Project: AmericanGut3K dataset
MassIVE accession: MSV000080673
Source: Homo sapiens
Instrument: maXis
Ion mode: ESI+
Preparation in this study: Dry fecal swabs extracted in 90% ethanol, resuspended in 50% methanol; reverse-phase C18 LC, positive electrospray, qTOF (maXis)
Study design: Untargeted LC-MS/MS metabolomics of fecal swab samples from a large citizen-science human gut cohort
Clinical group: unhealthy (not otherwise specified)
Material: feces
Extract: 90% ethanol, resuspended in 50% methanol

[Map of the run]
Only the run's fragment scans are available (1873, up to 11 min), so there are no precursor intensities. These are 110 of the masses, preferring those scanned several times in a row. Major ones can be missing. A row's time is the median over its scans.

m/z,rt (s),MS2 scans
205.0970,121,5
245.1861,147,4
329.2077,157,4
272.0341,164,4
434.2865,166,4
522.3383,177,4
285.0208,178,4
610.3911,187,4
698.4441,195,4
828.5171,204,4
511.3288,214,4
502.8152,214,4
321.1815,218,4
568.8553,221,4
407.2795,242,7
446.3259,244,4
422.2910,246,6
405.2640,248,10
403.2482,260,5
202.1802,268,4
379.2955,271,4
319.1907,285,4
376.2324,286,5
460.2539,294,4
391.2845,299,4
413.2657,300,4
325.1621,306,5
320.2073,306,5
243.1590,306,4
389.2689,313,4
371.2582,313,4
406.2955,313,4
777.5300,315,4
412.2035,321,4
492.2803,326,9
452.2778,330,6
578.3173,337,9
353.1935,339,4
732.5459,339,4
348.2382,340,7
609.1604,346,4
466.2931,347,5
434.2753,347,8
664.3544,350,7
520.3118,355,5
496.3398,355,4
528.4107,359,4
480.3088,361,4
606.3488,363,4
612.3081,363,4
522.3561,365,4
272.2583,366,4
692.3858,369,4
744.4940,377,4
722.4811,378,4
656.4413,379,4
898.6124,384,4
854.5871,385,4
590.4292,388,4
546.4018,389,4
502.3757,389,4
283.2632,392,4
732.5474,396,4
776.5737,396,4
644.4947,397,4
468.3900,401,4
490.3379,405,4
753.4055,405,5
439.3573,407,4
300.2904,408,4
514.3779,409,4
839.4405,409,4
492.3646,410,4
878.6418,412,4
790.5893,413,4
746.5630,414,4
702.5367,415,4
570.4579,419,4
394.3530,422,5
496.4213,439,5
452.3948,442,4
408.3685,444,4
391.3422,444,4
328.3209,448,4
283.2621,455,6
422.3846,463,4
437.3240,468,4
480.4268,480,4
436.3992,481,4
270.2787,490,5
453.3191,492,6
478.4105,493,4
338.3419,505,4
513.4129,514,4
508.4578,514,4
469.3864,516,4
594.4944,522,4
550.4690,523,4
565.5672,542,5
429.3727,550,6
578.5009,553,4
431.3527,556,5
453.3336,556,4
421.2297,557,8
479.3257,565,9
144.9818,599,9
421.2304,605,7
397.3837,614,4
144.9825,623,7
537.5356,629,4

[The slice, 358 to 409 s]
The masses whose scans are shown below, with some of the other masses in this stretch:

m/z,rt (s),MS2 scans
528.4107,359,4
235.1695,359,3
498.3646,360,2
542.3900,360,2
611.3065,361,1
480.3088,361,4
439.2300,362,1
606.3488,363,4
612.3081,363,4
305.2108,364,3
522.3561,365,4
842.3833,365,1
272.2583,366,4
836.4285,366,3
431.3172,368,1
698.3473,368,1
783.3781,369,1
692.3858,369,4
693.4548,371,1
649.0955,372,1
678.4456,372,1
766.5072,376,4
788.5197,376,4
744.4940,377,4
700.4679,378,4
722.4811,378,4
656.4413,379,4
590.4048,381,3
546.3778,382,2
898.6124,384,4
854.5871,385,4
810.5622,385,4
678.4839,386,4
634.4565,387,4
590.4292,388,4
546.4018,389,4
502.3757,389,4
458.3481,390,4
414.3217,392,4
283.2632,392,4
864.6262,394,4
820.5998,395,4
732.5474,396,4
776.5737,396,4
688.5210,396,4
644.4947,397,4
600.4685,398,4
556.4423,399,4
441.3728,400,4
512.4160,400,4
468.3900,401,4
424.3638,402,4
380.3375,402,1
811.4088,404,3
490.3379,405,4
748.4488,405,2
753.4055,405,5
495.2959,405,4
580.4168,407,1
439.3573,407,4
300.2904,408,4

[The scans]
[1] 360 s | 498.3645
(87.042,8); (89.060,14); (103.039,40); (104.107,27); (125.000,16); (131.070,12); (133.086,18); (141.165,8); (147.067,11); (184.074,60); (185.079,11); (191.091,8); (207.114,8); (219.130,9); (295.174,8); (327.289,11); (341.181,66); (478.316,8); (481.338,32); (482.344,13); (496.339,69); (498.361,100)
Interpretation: Precursor loses NH3 to 481.338. Low-mass fragments fit 104.107 C5H14NO+, 103.039 C4H7O3+, 89.060 C4H9O2+.

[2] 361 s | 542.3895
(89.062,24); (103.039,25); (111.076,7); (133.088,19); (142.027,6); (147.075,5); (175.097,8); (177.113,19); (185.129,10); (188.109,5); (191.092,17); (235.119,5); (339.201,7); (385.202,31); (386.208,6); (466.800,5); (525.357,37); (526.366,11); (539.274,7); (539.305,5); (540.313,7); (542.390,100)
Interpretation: Composition C26H56NO10+; not identified further. A better scan would help confirm this.

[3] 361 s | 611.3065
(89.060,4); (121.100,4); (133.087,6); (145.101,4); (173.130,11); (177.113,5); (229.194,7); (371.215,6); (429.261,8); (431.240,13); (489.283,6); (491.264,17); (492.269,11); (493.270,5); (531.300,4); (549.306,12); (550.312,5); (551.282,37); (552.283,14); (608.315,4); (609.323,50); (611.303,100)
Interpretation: Likely formula C29H48O12 ([M+Na]+, ion C29H48NaO12+). A better scan would help confirm this.
Peak formulas, by exact mass: m/z 611.303 C29H48NaO12+ (precursor); m/z 551.282 C27H44NaO10+ (C2H4O2 lost); m/z 549.306 C28H46NaO9+ (CH2O3 lost); m/z 492.269 C25H41NaO8+•; m/z 431.240 C23H36NaO6+; m/z 429.261 C24H38NaO5+; m/z 145.101 C11H13+; m/z 89.060 C4H9O2+

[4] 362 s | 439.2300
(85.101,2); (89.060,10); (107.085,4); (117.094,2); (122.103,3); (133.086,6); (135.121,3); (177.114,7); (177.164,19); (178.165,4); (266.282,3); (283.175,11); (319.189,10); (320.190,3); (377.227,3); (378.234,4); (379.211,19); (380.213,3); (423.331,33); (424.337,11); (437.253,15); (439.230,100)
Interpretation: Ion formula probably C21H36NaO8+. A better scan would help confirm this.
Peak formulas, by exact mass: m/z 439.230 C21H36NaO8+ (precursor); m/z 379.211 C21H31O6+; m/z 319.189 C17H28NaO4+; m/z 283.175 C12H27O7+; m/z 177.164 C13H21+; m/z 107.085 C8H11+; m/z 89.060 C4H9O2+; m/z 85.101 C6H13+

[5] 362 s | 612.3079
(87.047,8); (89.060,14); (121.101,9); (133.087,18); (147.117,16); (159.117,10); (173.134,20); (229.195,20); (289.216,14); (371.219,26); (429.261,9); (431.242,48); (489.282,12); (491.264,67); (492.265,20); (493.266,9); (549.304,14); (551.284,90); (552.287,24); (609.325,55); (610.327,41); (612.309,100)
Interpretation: Ion formula probably C29H48NaO12+. What was isolated is the M+1 isotope of that ion.

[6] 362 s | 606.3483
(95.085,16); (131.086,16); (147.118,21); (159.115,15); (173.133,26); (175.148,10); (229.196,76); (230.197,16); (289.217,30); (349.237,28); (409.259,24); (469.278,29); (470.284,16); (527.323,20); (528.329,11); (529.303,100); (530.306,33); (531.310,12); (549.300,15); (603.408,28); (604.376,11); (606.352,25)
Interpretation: Comes out with scan 3, and the two masses fit one molecule, C29H48O12, as [M+Na]+ there and [M+NH4]+ here. The ion is then C29H52NO12+.
Peak formulas, by exact mass: m/z 606.352 C29H52NO12+ (precursor); m/z 529.303 C27H45O10+ (C2H7NO2 lost); m/z 528.329 C28H48O9+•; m/z 527.323 C28H47O9+ (CH5NO3 lost); m/z 469.278 C25H41O8+; m/z 409.259 C23H37O6+; m/z 349.237 C21H33O4+; m/z 289.217 C19H29O2+; m/z 229.196 C17H25+; m/z 175.148 C13H19+; m/z 173.133 C13H17+; m/z 131.086 C10H11+; m/z 95.085 C7H11+

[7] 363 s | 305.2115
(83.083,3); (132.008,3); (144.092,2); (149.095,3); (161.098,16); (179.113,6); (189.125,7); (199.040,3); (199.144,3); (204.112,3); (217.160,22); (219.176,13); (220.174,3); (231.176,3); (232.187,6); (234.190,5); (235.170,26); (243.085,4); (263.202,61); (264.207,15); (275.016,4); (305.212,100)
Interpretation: Composition C19H29O3+; not identified further. A better scan would help confirm this.

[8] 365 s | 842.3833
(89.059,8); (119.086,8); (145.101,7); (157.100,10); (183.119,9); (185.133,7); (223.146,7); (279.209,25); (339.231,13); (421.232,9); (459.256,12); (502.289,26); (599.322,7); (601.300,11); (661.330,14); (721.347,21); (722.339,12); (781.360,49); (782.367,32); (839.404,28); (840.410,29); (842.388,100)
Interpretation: Low-mass fragments fit 145.101 C11H13+, 119.086 C9H11+.

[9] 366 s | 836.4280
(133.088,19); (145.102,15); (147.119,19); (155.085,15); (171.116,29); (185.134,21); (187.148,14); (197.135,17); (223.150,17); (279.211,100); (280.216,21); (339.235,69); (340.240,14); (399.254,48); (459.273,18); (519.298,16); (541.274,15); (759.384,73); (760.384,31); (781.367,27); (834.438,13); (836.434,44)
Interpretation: Low-mass fragments fit 155.085 C12H11+, 145.102 C11H13+.

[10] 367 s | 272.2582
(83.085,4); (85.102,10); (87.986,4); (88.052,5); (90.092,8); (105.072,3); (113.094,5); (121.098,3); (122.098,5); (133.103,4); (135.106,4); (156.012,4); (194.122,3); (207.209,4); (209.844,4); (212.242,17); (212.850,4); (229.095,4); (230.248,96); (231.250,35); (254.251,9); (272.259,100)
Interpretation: Likely formula C16H33NO2 ([M+H]+, ion C16H34NO2+). A better scan would help confirm this.
Peak formulas, by exact mass: m/z 272.259 C16H34NO2+ (precursor); m/z 230.248 C14H32NO+ (C2H2O lost); m/z 90.092 C4H12NO+; m/z 85.102 C6H13+; m/z 83.085 C6H11+

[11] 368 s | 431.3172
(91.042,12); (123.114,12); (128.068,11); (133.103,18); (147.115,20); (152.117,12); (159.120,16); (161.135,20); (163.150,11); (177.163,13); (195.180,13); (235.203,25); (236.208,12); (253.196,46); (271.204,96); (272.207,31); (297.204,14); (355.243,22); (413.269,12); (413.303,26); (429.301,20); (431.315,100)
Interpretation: Ion formula probably C27H43O4+.

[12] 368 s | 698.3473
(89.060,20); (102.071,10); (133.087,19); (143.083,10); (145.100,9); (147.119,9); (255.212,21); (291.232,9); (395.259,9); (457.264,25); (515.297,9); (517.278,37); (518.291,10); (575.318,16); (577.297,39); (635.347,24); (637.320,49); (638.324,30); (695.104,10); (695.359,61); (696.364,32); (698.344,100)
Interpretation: Ion formula probably C33H54NaO14+. What was isolated is the M+1 isotope of that ion.

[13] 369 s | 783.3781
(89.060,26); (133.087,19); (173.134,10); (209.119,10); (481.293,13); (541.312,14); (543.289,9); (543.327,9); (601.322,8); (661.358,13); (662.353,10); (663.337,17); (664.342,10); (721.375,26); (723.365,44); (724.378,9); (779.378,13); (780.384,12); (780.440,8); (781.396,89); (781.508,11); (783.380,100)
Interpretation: Low-mass fragments fit 89.060 C4H9O2+.

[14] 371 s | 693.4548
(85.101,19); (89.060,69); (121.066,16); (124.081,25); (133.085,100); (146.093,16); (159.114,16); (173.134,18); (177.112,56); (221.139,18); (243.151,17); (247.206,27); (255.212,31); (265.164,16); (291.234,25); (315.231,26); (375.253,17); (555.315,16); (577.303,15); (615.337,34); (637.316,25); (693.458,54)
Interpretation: Low-mass fragments fit 121.066 C8H9O+, 89.060 C4H9O2+, 85.101 C6H13+.

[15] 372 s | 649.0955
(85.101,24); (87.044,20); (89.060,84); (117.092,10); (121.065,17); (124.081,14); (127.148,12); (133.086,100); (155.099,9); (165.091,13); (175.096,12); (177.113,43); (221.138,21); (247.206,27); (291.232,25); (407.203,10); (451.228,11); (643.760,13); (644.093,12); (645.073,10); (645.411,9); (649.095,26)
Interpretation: Low-mass fragments fit 127.148 C9H19+, 121.065 C8H9O+, 117.092 C6H13O2+, 89.060 C4H9O2+, 87.044 C4H7O2+, 85.101 C6H13+.

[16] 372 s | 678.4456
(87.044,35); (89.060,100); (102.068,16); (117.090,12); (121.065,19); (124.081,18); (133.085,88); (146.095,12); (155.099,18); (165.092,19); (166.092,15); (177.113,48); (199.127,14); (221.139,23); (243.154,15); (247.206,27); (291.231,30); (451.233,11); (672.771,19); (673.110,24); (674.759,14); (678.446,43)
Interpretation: Low-mass fragments fit 121.065 C8H9O+, 89.060 C4H9O2+, 87.044 C4H7O2+.

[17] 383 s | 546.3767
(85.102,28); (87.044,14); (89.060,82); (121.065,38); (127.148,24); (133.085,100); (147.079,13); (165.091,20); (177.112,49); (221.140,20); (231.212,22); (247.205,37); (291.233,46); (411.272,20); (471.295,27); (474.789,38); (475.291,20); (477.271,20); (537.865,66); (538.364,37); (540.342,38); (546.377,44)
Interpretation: Low-mass fragments fit 127.148 C9H19+, 121.065 C8H9O+, 89.060 C4H9O2+, 87.044 C4H7O2+, 85.102 C6H13+.

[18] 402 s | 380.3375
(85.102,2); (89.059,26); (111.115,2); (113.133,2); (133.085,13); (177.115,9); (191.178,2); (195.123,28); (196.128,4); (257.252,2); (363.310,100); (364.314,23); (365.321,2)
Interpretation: [M+NH4]+ of C20H42O5; a weak lead is 3,6,9,12-Tetraoxatetracosan-1-ol, CCCCCCCCCCCCOCCOCCOCCOCCO or something close to it. A better scan would help confirm this.
Peak formulas, by exact mass: m/z 363.310 C20H43O5+ (NH3 lost); m/z 195.123 C8H19O5+

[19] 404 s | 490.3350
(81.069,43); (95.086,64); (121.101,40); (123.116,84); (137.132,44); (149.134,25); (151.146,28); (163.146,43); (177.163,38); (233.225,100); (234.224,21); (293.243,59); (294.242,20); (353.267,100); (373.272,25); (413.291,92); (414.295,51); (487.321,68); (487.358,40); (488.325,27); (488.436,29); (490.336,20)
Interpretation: Composition C25H48NO8+; not identified further. A better scan would help confirm this.

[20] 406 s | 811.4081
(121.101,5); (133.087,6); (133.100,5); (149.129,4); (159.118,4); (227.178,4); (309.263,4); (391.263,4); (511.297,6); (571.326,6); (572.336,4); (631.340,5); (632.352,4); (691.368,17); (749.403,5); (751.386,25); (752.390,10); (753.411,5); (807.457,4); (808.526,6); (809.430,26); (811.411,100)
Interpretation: Ion formula probably C39H64NaO16+. A better scan would help confirm this.
Peak formulas, by exact mass: m/z 811.411 C39H64NaO16+ (precursor); m/z 751.386 C37H60NaO14+ (C2H4O2 lost); m/z 632.352 C33H53NaO10+•; m/z 571.326 C31H48NaO8+; m/z 391.263 C27H35O2+; m/z 159.118 C12H15+; m/z 121.101 C9H13+

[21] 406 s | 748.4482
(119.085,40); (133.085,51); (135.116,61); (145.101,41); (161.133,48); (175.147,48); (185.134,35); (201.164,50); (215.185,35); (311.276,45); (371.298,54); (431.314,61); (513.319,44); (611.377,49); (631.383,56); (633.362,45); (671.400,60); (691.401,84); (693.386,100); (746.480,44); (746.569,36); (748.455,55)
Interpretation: Low-mass fragments fit 161.133 C12H17+, 145.101 C11H13+, 135.116 C10H15+, 119.085 C9H11+.

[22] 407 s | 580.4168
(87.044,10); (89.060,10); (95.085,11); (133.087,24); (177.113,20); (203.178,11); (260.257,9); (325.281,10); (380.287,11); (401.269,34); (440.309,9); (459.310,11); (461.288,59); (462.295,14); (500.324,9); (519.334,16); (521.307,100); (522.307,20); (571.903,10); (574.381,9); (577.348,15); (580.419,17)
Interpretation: Low-mass fragments fit 95.085 C7H11+, 89.060 C4H9O2+, 87.044 C4H7O2+.

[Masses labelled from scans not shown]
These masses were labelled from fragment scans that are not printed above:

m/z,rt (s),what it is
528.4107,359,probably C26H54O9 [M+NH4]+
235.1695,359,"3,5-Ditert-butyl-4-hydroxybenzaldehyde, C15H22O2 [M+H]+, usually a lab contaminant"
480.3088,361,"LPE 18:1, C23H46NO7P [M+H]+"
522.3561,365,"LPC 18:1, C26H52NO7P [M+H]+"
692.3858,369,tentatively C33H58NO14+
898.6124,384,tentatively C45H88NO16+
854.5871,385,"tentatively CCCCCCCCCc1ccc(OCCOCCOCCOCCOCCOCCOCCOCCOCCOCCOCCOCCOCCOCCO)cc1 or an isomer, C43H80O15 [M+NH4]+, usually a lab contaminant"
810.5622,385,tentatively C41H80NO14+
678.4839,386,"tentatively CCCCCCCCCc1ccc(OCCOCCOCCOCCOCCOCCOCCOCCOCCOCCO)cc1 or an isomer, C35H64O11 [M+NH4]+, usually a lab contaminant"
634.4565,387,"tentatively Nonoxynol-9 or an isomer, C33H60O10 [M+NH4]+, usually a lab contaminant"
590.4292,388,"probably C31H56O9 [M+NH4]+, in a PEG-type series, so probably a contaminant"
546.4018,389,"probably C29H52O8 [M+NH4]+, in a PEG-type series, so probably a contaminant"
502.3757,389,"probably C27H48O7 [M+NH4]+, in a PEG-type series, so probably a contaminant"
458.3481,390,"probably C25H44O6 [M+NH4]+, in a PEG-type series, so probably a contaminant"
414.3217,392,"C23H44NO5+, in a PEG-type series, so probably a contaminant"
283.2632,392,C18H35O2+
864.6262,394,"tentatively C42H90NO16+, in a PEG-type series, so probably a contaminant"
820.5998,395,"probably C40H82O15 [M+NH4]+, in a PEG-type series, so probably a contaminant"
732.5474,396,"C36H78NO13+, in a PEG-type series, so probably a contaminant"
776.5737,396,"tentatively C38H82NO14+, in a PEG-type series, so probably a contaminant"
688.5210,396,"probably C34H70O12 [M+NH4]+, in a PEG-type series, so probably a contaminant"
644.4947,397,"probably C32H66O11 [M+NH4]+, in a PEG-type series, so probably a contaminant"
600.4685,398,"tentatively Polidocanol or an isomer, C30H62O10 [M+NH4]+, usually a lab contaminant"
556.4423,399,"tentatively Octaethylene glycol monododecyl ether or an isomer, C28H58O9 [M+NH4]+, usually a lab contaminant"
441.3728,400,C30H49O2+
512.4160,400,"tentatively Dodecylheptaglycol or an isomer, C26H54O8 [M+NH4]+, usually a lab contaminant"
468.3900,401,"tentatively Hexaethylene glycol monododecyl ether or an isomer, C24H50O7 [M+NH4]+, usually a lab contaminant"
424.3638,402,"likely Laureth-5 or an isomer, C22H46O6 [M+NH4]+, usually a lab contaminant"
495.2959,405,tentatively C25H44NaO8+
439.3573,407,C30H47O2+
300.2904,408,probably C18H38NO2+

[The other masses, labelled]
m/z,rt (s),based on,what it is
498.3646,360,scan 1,unlabelled
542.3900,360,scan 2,probably C26H56NO10+
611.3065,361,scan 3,probably C29H48O12 [M+Na]+
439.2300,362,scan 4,tentatively C21H36NaO8+
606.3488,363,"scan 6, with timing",probably [M+NH4]+ of the molecule that gives 611.3065 (C29H48O12)
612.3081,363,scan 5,perhaps an isotope peak of C29H48NaO12+
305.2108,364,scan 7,probably C19H29O3+
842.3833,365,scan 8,unlabelled
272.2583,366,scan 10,probably C16H33NO2 [M+H]+
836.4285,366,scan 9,unlabelled
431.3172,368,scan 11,tentatively C27H43O4+
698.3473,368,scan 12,perhaps an isotope peak of C33H54NaO14+
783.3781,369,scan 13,unlabelled
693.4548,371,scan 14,unlabelled
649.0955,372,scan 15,unlabelled
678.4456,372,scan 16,unlabelled
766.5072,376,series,"likely an ethoxylated polymer, one of a series with steps of C2H4O"
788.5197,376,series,"likely an ethoxylated polymer, one of a series with steps of C2H4O"
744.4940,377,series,"likely an ethoxylated polymer, one of a series with steps of C2H4O"
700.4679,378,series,"likely an ethoxylated polymer, one of a series with steps of C2H4O"
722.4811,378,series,"likely an ethoxylated polymer, one of a series with steps of C2H4O"
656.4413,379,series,"likely an ethoxylated polymer, one of a series with steps of C2H4O"
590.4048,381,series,"likely an ethoxylated polymer, one of a series with steps of C2H4O"
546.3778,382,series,"likely an ethoxylated polymer, one of a series with steps of C2H4O"
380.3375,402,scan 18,"tentatively 3,6,9,12-Tetraoxatetracosan-1-ol or an isomer, C20H42O5 [M+NH4]+, usually a lab contaminant"
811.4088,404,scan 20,tentatively C39H64NaO16+
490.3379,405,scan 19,probably C25H48NO8+
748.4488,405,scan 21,unlabelled
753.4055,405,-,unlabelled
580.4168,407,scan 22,unlabelled

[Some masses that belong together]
- At 361 s, 2 masses probably come from one molecule, C29H48O12: 611.3065 [M+Na]+ and 606.3488 [M+NH4]+.